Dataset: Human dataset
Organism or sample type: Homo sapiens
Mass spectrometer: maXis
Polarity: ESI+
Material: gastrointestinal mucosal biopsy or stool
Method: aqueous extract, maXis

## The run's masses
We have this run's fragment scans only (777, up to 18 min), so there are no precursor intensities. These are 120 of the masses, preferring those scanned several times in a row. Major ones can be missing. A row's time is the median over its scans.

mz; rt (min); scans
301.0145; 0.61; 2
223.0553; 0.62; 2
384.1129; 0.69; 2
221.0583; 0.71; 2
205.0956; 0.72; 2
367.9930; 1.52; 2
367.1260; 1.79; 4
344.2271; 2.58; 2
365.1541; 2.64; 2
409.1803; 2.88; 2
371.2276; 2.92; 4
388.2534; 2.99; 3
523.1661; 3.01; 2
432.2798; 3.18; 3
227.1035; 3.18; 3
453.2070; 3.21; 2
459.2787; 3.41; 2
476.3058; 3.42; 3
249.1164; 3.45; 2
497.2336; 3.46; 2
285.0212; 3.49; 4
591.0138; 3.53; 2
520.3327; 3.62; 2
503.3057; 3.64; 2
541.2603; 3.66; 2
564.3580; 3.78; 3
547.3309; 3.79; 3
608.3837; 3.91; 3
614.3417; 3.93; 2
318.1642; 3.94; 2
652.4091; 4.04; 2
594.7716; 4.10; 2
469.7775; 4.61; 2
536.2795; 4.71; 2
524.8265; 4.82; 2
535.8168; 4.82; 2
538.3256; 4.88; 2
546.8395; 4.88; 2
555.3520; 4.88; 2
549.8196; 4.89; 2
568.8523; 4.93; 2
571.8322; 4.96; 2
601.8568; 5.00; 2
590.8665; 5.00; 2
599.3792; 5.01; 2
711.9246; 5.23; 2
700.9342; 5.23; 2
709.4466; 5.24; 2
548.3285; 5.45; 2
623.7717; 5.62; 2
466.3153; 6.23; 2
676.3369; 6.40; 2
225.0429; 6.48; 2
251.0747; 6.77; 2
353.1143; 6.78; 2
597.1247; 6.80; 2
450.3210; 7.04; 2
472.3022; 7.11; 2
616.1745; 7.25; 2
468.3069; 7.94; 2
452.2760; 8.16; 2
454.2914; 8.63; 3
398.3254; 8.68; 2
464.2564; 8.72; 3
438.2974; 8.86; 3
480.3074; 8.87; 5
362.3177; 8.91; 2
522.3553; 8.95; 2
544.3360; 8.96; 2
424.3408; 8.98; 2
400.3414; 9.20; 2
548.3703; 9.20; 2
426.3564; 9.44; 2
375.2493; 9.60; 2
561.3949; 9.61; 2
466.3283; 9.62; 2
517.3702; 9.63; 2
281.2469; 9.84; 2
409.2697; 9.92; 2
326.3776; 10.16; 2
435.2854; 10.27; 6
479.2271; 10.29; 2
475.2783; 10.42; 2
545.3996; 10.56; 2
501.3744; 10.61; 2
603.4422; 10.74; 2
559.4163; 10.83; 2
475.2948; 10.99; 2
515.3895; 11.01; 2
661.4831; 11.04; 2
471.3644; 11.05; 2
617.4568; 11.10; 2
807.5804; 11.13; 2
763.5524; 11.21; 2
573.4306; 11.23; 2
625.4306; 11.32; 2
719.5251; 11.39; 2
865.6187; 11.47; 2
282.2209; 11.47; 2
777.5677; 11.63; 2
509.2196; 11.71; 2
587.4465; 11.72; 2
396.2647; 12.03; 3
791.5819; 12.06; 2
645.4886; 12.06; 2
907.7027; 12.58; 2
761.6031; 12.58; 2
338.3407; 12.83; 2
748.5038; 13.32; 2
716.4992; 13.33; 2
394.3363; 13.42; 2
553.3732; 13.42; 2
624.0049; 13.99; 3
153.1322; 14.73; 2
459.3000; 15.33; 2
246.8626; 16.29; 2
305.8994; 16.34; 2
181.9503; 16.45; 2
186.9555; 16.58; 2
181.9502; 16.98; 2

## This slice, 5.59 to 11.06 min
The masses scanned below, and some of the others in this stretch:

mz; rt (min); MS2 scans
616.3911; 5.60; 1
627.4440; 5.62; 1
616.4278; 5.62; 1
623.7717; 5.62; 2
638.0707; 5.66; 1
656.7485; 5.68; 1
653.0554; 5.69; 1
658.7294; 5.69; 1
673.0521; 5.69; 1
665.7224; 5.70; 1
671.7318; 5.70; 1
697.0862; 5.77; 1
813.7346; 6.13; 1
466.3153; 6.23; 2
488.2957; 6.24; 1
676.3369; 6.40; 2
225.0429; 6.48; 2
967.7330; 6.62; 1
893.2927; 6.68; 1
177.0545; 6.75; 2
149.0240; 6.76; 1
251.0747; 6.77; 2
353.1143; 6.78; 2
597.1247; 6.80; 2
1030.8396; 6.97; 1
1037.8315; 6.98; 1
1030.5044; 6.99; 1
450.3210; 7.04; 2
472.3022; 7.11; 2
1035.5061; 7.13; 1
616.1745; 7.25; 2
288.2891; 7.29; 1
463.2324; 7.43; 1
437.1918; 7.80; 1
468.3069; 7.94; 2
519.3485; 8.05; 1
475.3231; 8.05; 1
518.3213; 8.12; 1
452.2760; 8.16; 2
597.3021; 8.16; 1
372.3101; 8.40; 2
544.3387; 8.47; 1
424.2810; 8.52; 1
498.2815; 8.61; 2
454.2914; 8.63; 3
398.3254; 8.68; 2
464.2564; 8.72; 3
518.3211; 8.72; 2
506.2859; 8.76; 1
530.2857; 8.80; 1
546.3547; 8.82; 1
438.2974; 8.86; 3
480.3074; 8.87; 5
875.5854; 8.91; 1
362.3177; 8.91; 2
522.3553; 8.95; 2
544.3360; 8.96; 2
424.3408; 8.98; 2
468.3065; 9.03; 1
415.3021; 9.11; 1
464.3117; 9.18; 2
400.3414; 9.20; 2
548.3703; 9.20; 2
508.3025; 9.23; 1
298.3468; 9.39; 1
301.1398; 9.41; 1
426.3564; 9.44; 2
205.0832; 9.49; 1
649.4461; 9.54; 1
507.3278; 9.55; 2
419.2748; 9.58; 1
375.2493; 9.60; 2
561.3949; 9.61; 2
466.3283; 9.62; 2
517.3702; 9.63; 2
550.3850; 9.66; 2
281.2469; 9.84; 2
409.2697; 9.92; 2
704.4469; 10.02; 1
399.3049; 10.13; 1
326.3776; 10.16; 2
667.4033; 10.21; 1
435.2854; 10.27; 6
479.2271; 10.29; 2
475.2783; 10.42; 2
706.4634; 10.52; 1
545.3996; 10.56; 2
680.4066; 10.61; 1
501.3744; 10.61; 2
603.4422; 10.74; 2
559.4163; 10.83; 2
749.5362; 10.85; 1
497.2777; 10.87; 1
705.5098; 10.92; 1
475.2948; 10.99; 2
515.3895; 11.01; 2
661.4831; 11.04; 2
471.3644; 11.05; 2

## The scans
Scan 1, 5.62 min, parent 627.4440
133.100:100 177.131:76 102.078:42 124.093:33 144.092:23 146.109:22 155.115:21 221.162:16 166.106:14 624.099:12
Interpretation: No confident match or formula.

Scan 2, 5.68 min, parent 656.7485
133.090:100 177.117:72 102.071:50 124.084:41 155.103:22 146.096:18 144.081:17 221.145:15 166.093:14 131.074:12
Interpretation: Low-mass fragments fit 146.096 C10H12N+, 144.081 C10H10N+.

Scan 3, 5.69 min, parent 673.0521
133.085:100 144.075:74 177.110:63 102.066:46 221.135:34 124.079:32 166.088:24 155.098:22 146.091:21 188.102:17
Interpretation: Low-mass fragments fit 146.091 C5H12N3O2+, 144.075 C5H10N3O2+.

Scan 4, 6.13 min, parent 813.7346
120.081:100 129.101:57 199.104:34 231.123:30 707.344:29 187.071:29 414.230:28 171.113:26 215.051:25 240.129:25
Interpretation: Low-mass fragments fit 120.081 C8H10N+.

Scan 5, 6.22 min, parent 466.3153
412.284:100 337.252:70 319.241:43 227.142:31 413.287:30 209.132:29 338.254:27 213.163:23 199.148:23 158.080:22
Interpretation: [M+H]+ of glycocholic acid (C26H43NO6); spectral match. CC(CCC(=O)NCC(=O)O)C1CCC2C3C(O)CC4CC(O)CCC4(C)C3CC(O)C12C. Compound class: Lipids and lipid-like molecules > Steroids and steroid derivatives.
Assigned peaks:
158.080: C7H12NO3+ (piece *C(C)CCC(=O)NCC(=O)O)
199.148: C15H19+
209.132: C16H17+
213.163: C16H21+
227.142: C16H19O+
319.241: C24H31+
337.252: C24H33O+
412.284: C26H38NO3+ (loss of 3 H2O)

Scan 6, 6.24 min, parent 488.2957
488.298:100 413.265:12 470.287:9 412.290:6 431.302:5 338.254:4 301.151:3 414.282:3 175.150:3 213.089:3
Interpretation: Elutes with scan 5, and the two masses fit one molecule, C26H43NO6, as [M+H]+ there and [M+Na]+ here. [M+Na]+ of C26H43NO6; a weak lead is glycocholic acid, CC(CCC(=O)NCC(=O)O)C1CCC2C3C(O)CC4CC(O)CCC4(C)C3CC(O)C12C or something close to it. (p = 0.52). Likely class: Steroids and steroid derivatives.
Assigned peaks:
338.254: C16H36NO6+
413.265: C24H38NaO4+ (loss of C2H5NO2)
470.287: C26H41NNaO5+ (loss of H2O)
488.298: precursor

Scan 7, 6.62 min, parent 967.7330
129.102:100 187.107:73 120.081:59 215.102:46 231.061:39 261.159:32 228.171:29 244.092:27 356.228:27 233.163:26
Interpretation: Low-mass fragments fit 120.081 C8H10N+.

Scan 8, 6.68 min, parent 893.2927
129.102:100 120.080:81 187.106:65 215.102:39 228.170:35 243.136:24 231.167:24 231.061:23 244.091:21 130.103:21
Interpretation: Low-mass fragments fit 120.080 C8H10N+.

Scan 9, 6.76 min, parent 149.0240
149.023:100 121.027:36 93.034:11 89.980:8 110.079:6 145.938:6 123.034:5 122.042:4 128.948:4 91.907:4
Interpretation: Ion formula C8H5O3+; adduct and structure open. A better scan would help confirm this. (p = 0.90).
Assigned peaks:
93.034: C6H5O+ (loss of C2O2)
121.027: C7H5O2+ (loss of CO)
149.023: precursor

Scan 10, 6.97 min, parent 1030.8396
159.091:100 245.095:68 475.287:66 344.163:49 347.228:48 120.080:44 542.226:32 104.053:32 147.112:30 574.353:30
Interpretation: Low-mass fragments fit 120.080 C8H10N+.

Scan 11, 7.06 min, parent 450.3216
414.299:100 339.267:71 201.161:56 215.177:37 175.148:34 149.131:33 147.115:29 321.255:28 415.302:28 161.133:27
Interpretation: Tentatively Glycoursodeoxycholic acid, CC(CCC(=O)NCC(=O)O)C1CCC2C3C(O)CC4CC(O)CCC4(C)C3CCC12C (C26H43NO5, [M+H]+). (p = 0.66). Likely class: Steroids and steroid derivatives.
Assigned peaks:
147.115: C11H15+
149.131: C11H17+
175.148: C13H19+
215.177: C16H23+
321.255: C24H33+
339.267: C24H35O+
414.299: C26H40NO3+ (loss of 2 H2O)
Possible structures for C26H43NO5 [M+H]+ (probability):
Glycoursodeoxycholic acid, CC(CCC(=O)NCC(=O)O)C1CCC2C3C(O)CC4CC(O)CCC4(C)C3CCC12C: 0.66
glycodeoxycholic acid, CC(CCC(=O)NCC(=O)O)C1CCC2C3CCC4CC(O)CCC4(C)C3CC(O)C12C: 0.03
something else: 0.31

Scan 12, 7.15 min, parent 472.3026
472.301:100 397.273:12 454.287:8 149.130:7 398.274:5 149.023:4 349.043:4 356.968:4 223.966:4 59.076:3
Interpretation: Appears at about the same time as scan 11, and the two masses fit one molecule, C26H43NO5, as [M+H]+ there and [M+Na]+ here. From this scan alone: [M+Na]+ of C26H43NO5; a weak lead is Glycohyodeoxycholic acid, CC(CCC(=O)NCC(=O)O)C1CCC2C3CC(O)C4CC(O)CCC4(C)C3CCC12C or something close to it.

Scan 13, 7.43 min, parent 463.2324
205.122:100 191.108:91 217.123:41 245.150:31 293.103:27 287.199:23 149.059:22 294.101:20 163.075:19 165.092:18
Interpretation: Best ion formula, uncertain: C25H35O8+. A better scan would help confirm this.

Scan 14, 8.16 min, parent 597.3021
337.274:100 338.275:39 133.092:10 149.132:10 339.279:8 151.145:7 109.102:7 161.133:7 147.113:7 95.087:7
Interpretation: Probably LPI 18:2, C27H49O12P, as [M+H]+. (p = 0.72).
Assigned peaks:
149.132: C11H17+
161.133: C12H17+
337.274: C21H37O3+

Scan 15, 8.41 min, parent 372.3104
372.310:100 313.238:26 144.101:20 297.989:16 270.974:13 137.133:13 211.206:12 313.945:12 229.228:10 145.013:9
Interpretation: Best ion formula, uncertain: C21H42NO4+.

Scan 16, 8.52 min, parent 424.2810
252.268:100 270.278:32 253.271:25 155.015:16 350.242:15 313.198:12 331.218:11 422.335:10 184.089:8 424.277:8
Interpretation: A weak lead: LPE O-15:1, C20H42NO6P, [M+H]+. (p = 0.66).
Assigned peaks:
252.268: C17H34N+
270.278: C17H36NO+
350.242: C17H37NO4P+ (loss of C3H6O2)
424.277: precursor

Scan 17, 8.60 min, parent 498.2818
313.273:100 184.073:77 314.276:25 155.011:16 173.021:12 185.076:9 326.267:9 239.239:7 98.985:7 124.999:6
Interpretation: Probably LPS 16:0, C22H44NO9P, as [M+H]+. (p = 0.90).
Assigned peaks:
98.985: H4O4P+
124.999: C2H6O4P+
155.011: C3H8O5P+
173.021: C3H10O6P+
184.073: C5H15NO4P+
313.273: C19H37O3+
326.267: C19H36NO3+

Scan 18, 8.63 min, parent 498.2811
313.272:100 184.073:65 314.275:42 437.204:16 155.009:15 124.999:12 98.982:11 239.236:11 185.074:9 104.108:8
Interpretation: Probably LPS 16:0, C22H44NO9P, as [M+H]+. (p = 0.87).
Assigned peaks:
124.999: C2H6O4P+
155.009: C3H8O5P+
184.073: C5H15NO4P+
239.236: C16H31O+
313.272: C19H37O3+

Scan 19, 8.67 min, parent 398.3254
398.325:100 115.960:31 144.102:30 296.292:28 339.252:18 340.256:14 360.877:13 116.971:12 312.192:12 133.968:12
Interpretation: Best ion formula, uncertain: C23H44NO4+.

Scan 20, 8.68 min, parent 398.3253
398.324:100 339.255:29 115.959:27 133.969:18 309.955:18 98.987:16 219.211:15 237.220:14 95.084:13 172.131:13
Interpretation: Best ion formula, uncertain: C23H44NO4+.

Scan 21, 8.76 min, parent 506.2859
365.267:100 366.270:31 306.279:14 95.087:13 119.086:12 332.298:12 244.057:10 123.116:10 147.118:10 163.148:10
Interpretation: Best ion formula, uncertain: C24H45NO8P+.
Assigned peaks:
119.086: C9H11+
123.116: C9H15+
163.148: C12H19+
244.057: C6H15NO7P+
306.279: C20H36NO+
365.267: C22H37O4+

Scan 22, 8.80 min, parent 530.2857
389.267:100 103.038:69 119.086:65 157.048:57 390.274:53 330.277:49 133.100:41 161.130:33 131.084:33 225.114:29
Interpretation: Best ion formula, uncertain: C26H45NO8P+. (p = 0.61).
Assigned peaks:
103.038: C4H7O3+
119.086: C9H11+
133.100: C10H13+
157.048: C7H9O4+
330.277: C22H36NO+
389.267: C24H37O4+
390.274: C20H41NO4P+

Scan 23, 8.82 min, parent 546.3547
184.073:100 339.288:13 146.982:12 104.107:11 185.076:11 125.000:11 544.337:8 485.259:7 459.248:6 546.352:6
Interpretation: Probably LPC 20:3, C28H52NO7P, as [M+H]+. (p = 0.79).
Assigned peaks:
104.107: C5H14NO+
125.000: C2H6O4P+
146.982: C4H4O4P+
184.073: C5H15NO4P+
339.288: C21H39O3+
459.248: C23H40O7P+ (loss of C5H13N)
546.352: precursor

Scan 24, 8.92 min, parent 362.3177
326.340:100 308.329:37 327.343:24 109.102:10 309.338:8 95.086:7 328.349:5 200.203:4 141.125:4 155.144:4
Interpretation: Best ion formula, uncertain: C21H45ClNO+. (p = 0.59).
Assigned peaks:
95.086: C7H11+
109.102: C8H13+
308.329: C21H42N+
326.340: C21H44NO+ (loss of HCl)

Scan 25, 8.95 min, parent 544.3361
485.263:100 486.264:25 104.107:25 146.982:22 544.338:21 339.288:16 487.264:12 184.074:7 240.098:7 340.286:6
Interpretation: Likely formula C26H52NO7P ([M+Na]+, ion C26H52NNaO7P+). (p = 0.95). Likely class: Glycerophospholipids.
Assigned peaks:
104.107: C5H14NO+
146.982: C2H5NaO4P+
485.263: C23H43NaO7P+ (loss of C3H9N)

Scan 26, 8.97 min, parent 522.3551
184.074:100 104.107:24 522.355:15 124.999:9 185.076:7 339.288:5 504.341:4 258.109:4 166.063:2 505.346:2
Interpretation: Appears at about the same time as scan 25, and together they fit one molecule, C26H52NO7P, as [M+Na]+ there and [M+H]+ here. [M+H]+ of LPC 18:1, C26H52NO7P (rule-based lipid annotation).
Assigned peaks:
104.107: C5H14NO+
124.999: C2H6O4P+
339.288: C21H39O3+
522.355: precursor

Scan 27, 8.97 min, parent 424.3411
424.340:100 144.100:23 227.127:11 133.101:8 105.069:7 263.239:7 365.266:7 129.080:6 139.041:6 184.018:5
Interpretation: Ion formula C25H46NO4+; adduct and structure open. A better scan would help confirm this.

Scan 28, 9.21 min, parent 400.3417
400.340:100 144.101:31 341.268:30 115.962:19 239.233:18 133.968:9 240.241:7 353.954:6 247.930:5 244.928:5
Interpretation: Ion formula C23H46NO4+; adduct and structure open.

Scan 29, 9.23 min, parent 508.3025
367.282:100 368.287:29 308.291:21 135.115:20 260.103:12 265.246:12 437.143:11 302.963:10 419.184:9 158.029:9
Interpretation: Probably PE 19:1, C24H46NO8P, as [M+H]+. (p = 0.76).
Assigned peaks:
135.115: C10H15+
260.103: C11H19NO4P+
367.282: C22H39O4+

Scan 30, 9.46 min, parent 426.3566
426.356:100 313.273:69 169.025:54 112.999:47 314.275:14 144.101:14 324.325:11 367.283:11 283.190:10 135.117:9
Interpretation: Ion formula C25H48NO4+; adduct and structure open. A better scan would help confirm this.

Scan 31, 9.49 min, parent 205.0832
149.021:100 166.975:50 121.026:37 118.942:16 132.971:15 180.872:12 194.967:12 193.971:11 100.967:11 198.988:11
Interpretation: Best ion formula, uncertain: C10H14NaO3+. Much of the strong signal is not assigned to this ion.

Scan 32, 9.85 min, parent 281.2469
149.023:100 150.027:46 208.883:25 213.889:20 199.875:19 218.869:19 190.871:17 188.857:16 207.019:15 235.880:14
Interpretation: Best ion formula, uncertain: C18H33O2+. Much of the strong signal is not assigned to this ion.

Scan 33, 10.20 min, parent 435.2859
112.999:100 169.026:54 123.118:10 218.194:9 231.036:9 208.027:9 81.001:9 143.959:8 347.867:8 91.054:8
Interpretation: Best ion formula, uncertain: C22H44O6P+. (p = 0.56).
Assigned peaks:
91.054: C7H7+
112.999: CH6O4P+
123.118: C9H15+
169.026: C4H10O5P+
Possible structures (probability):
CCCCCCCCCCCCCCCCCC(=O)OCC(O)COP(=O)(O)OC as [M+H-H2O]+: 0.21
(4-octadecanoyloxy-3-oxobutyl)phosphonic acid, CCCCCCCCCCCCCCCCCC(=O)OCC(=O)CCP(=O)(O)O as [M+H]+: 0.04
something else: 0.75

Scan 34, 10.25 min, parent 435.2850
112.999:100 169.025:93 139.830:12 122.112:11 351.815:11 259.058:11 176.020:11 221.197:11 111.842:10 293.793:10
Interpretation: Likely formula C22H43O6P ([M+H]+, ion C22H44O6P+). A better scan would help confirm this. (p = 0.91).
Assigned peaks:
112.999: CH6O4P+
169.025: C4H10O5P+
Possible structures for C22H43O6P [M+H]+ (probability):
CCCCCCCCC=CCCCCCCC=COCC(O)COP(=O)(O)OC (in silico): 0.13
something else: 0.87

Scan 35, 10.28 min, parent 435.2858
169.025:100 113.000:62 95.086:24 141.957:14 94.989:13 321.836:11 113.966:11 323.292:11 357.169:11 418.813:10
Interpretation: Likely formula C22H43O6P ([M+H]+, ion C22H44O6P+). A better scan would help confirm this. (p = 0.91).
Assigned peaks:
94.989: CH4O3P+
95.086: C7H11+
113.000: CH6O4P+
169.025: C4H10O5P+
323.292: C21H39O2+
Possible structures for C22H43O6P [M+H]+ (probability):
CCCCCCCCC=CCCCCCCC=COCC(O)COP(=O)(O)OC (in silico): 0.13
something else: 0.87

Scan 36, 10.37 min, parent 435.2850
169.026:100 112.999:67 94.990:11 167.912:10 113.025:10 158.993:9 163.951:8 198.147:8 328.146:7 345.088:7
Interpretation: Best ion formula, uncertain: C22H44O6P+. A better scan would help confirm this. (p = 0.71).
Assigned peaks:
112.999: CH6O4P+
169.026: C4H10O5P+
Possible structures (probability):
CCCCCCCCCCCCCCCCCC(=O)OCC(O)COP(=O)(O)OC as [M+H-H2O]+: 0.13
(4-octadecanoyloxy-3-oxobutyl)phosphonic acid, CCCCCCCCCCCCCCCCCC(=O)OCC(=O)CCP(=O)(O)O as [M+H]+: 0.04
something else: 0.83

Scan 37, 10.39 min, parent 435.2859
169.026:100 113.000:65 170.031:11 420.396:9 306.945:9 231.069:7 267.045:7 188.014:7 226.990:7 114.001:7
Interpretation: Best ion formula, uncertain: C22H44O6P+. A better scan would help confirm this. (p = 0.71).
Assigned peaks:
113.000: CH6O4P+
169.026: C4H10O5P+
Possible structures (probability):
CCCCCCCCCCCCCCCCCC(=O)OCC(O)COP(=O)(O)OC as [M+H-H2O]+: 0.13
(4-octadecanoyloxy-3-oxobutyl)phosphonic acid, CCCCCCCCCCCCCCCCCC(=O)OCC(=O)CCP(=O)(O)O as [M+H]+: 0.04
something else: 0.83

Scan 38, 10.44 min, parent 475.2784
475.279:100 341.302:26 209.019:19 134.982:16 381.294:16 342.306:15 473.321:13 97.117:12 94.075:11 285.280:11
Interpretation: Ion formula C22H45NaO7P+; adduct and structure open. A better scan would help confirm this.

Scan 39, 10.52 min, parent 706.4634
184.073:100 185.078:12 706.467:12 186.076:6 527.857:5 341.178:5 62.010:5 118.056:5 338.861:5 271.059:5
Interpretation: Likely formula C36H68NO10P ([M+H]+, ion C36H69NO10P+). (p = 0.76). Likely class: Glycerophospholipids.
Assigned peaks:
184.073: C5H15NO4P+
706.467: precursor

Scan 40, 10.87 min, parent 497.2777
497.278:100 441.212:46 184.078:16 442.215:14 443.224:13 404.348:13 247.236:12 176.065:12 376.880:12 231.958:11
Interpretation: Best ion formula, uncertain: C28H43NaO4P+. This ion alone may not settle the call.

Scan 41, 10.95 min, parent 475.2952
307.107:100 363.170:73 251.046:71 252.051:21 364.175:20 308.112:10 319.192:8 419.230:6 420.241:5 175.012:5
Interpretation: Likely formula C28H43O4P ([M+H]+, ion C28H44O4P+). (p = 0.86). Likely class: Organic phosphoric acids and derivatives.
Assigned peaks:
251.046: C12H12O4P+
307.107: C16H20O4P+
363.170: C20H28O4P+
Possible structures for C28H43O4P [M+H]+ (probability):
bis(2,4-ditert-butylphenyl) hydrogen phosphate, CC(C)(C)c1ccc(OP(=O)(O)Oc2ccc(C(C)(C)C)cc2C(C)(C)C)c(C(C)(C)C)c1: 0.39
something else: 0.61

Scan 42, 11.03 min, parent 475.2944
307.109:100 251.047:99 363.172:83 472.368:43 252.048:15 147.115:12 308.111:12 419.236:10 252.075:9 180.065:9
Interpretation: Best ion formula, uncertain: C28H44O4P+. A better scan would help confirm this. (p = 0.75).
Assigned peaks:
307.109: C16H20O4P+
363.172: C20H28O4P+
419.236: C24H36O4P+ (loss of C4H8)
Possible structures for C28H43O4P [M+H]+ (probability):
CC(C)(C)CC(C)(C)c1ccc(OP(=O)(O)Oc2ccc(C(C)(C)CC(C)(C)C)cc2)cc1: 0.20
bis(4-tert-butylphenyl) 2-ethylhexyl phosphate, CCCCC(CC)COP(=O)(Oc1ccc(C(C)(C)C)cc1)Oc1ccc(C(C)(C)C)cc1: 0.10
bis(2,4-ditert-butylphenyl) hydrogen phosphate, CC(C)(C)c1ccc(OP(=O)(O)Oc2ccc(C(C)(C)C)cc2C(C)(C)C)c(C(C)(C)C)c1: 0.06
bis(4-octylphenyl) hydrogen phosphate, CCCCCCCCc1ccc(OP(=O)(O)Oc2ccc(CCCCCCCC)cc2)cc1: 0.04
something else: 0.60

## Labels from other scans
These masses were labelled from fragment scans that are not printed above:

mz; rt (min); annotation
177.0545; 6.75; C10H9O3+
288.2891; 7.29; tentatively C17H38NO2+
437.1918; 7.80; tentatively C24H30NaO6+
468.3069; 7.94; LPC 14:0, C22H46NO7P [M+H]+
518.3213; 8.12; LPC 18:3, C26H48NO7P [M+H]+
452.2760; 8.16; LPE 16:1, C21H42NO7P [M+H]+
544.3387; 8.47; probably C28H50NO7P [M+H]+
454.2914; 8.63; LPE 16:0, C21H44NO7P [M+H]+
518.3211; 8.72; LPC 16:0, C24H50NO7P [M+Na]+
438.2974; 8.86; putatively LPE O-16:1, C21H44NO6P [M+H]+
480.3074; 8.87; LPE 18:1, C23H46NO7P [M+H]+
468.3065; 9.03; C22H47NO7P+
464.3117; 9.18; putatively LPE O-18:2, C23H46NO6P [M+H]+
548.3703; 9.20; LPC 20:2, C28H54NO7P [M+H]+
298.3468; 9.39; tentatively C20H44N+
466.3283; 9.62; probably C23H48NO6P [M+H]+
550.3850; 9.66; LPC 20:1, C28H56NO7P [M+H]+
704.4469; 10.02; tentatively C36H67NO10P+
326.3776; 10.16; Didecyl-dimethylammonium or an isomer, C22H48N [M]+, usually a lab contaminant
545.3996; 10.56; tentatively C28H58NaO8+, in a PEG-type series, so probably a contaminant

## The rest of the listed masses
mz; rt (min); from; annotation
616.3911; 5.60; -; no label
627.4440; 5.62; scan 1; no label
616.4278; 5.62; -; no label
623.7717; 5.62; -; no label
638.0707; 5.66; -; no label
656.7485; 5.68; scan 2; no label
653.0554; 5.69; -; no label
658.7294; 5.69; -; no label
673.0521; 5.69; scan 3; no label
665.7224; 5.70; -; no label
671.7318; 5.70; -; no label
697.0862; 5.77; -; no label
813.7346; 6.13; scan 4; no label
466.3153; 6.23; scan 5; putatively glycocholic acid, C26H43NO6 [M+H]+
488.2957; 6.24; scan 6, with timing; probably [M+Na]+ of the molecule that gives 466.3153 (putatively glycocholic acid)
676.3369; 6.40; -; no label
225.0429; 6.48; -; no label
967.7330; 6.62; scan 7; no label
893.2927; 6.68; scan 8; no label
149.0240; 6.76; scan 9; probably C8H5O3+
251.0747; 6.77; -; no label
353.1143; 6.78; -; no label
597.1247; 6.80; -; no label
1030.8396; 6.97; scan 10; no label
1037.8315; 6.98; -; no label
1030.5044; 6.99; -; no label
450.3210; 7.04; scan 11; tentatively Glycoursodeoxycholic acid, C26H43NO5 [M+H]+
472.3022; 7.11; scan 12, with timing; tentatively Glycohyodeoxycholic acid or an isomer, C26H43NO5 [M+Na]+, though it may just be [M+Na]+ of the molecule that gives 450.3210 (tentatively Glycoursodeoxycholic acid)
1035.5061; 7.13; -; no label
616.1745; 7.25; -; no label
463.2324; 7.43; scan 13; tentatively C25H35O8+
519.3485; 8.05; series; likely an ethoxylated polymer, one of a series 44.026 Da apart in neutral mass
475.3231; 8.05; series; likely an ethoxylated polymer, one of a series 44.026 Da apart in neutral mass
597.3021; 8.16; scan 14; likely LPI 18:2, C27H49O12P [M+H]+
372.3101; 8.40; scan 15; tentatively C21H42NO4+
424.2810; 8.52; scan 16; tentatively LPE O-15:1, C20H42NO6P [M+H]+
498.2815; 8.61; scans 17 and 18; likely LPS 16:0, C22H44NO9P [M+H]+
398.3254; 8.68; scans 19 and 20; tentatively C23H44NO4+
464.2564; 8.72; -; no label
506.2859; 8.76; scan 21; tentatively C24H45NO8P+
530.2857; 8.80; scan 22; tentatively C26H45NO8P+
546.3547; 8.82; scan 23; likely LPC 20:3, C28H52NO7P [M+H]+
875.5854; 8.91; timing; probably [2M+H]+ of the molecule that gives 438.2974 (putatively LPE O-16:1)
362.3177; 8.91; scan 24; tentatively C21H45ClNO+
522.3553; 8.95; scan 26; LPC 18:1, C26H52NO7P [M+H]+
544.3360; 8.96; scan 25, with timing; probably [M+Na]+ of the molecule that gives 522.3553 (LPC 18:1)
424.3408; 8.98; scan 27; probably C25H46NO4+
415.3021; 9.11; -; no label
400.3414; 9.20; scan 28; probably C23H46NO4+
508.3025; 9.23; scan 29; likely PE 19:1, C24H46NO8P [M+H]+
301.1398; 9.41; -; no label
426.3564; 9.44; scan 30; probably C25H48NO4+
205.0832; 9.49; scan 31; tentatively C10H14NaO3+ (the spectrum may be mixed)
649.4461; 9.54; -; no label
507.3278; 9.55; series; likely an ethoxylated polymer, one of a series 44.026 Da apart in neutral mass
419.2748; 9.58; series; likely an ethoxylated polymer, one of a series 44.026 Da apart in neutral mass
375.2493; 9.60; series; likely an ethoxylated polymer, one of a series 44.026 Da apart in neutral mass
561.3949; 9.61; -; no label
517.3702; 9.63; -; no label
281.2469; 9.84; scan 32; tentatively C18H33O2+ (the spectrum may be mixed)
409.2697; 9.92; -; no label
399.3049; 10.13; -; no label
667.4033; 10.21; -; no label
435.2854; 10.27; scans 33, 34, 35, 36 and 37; probably C22H43O6P [M+H]+
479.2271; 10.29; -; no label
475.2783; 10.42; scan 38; probably C22H45NaO7P+
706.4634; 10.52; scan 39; probably C36H68NO10P [M+H]+
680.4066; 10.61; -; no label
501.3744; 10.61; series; likely an ethoxylated polymer, one of a series 44.026 Da apart in neutral mass
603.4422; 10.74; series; likely an ethoxylated polymer, one of a series 44.026 Da apart in neutral mass
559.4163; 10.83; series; likely an ethoxylated polymer, one of a series 44.026 Da apart in neutral mass
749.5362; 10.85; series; likely an ethoxylated polymer, one of a series 44.026 Da apart in neutral mass
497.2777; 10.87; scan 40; tentatively C28H43NaO4P+
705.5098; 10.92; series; likely an ethoxylated polymer, one of a series 44.026 Da apart in neutral mass
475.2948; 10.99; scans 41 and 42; probably C28H43O4P [M+H]+
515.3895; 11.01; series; likely an ethoxylated polymer, one of a series 44.026 Da apart in neutral mass
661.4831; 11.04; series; likely an ethoxylated polymer, one of a series 44.026 Da apart in neutral mass
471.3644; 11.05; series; likely an ethoxylated polymer, one of a series 44.026 Da apart in neutral mass

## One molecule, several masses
- At 6.23 min, 2 masses probably come from one molecule, putatively glycocholic acid (C26H43NO6): 466.3153 [M+H]+ and 488.2957 [M+Na]+.
- At 8.86 min, 2 masses probably come from one molecule, putatively LPE O-16:1 (C21H44NO6P): 438.2974 [M+H]+ and 875.5854 [2M+H]+.
- At 8.95 min, 2 masses probably come from one molecule, LPC 18:1 (C26H52NO7P): 522.3553 [M+H]+ and 544.3360 [M+Na]+.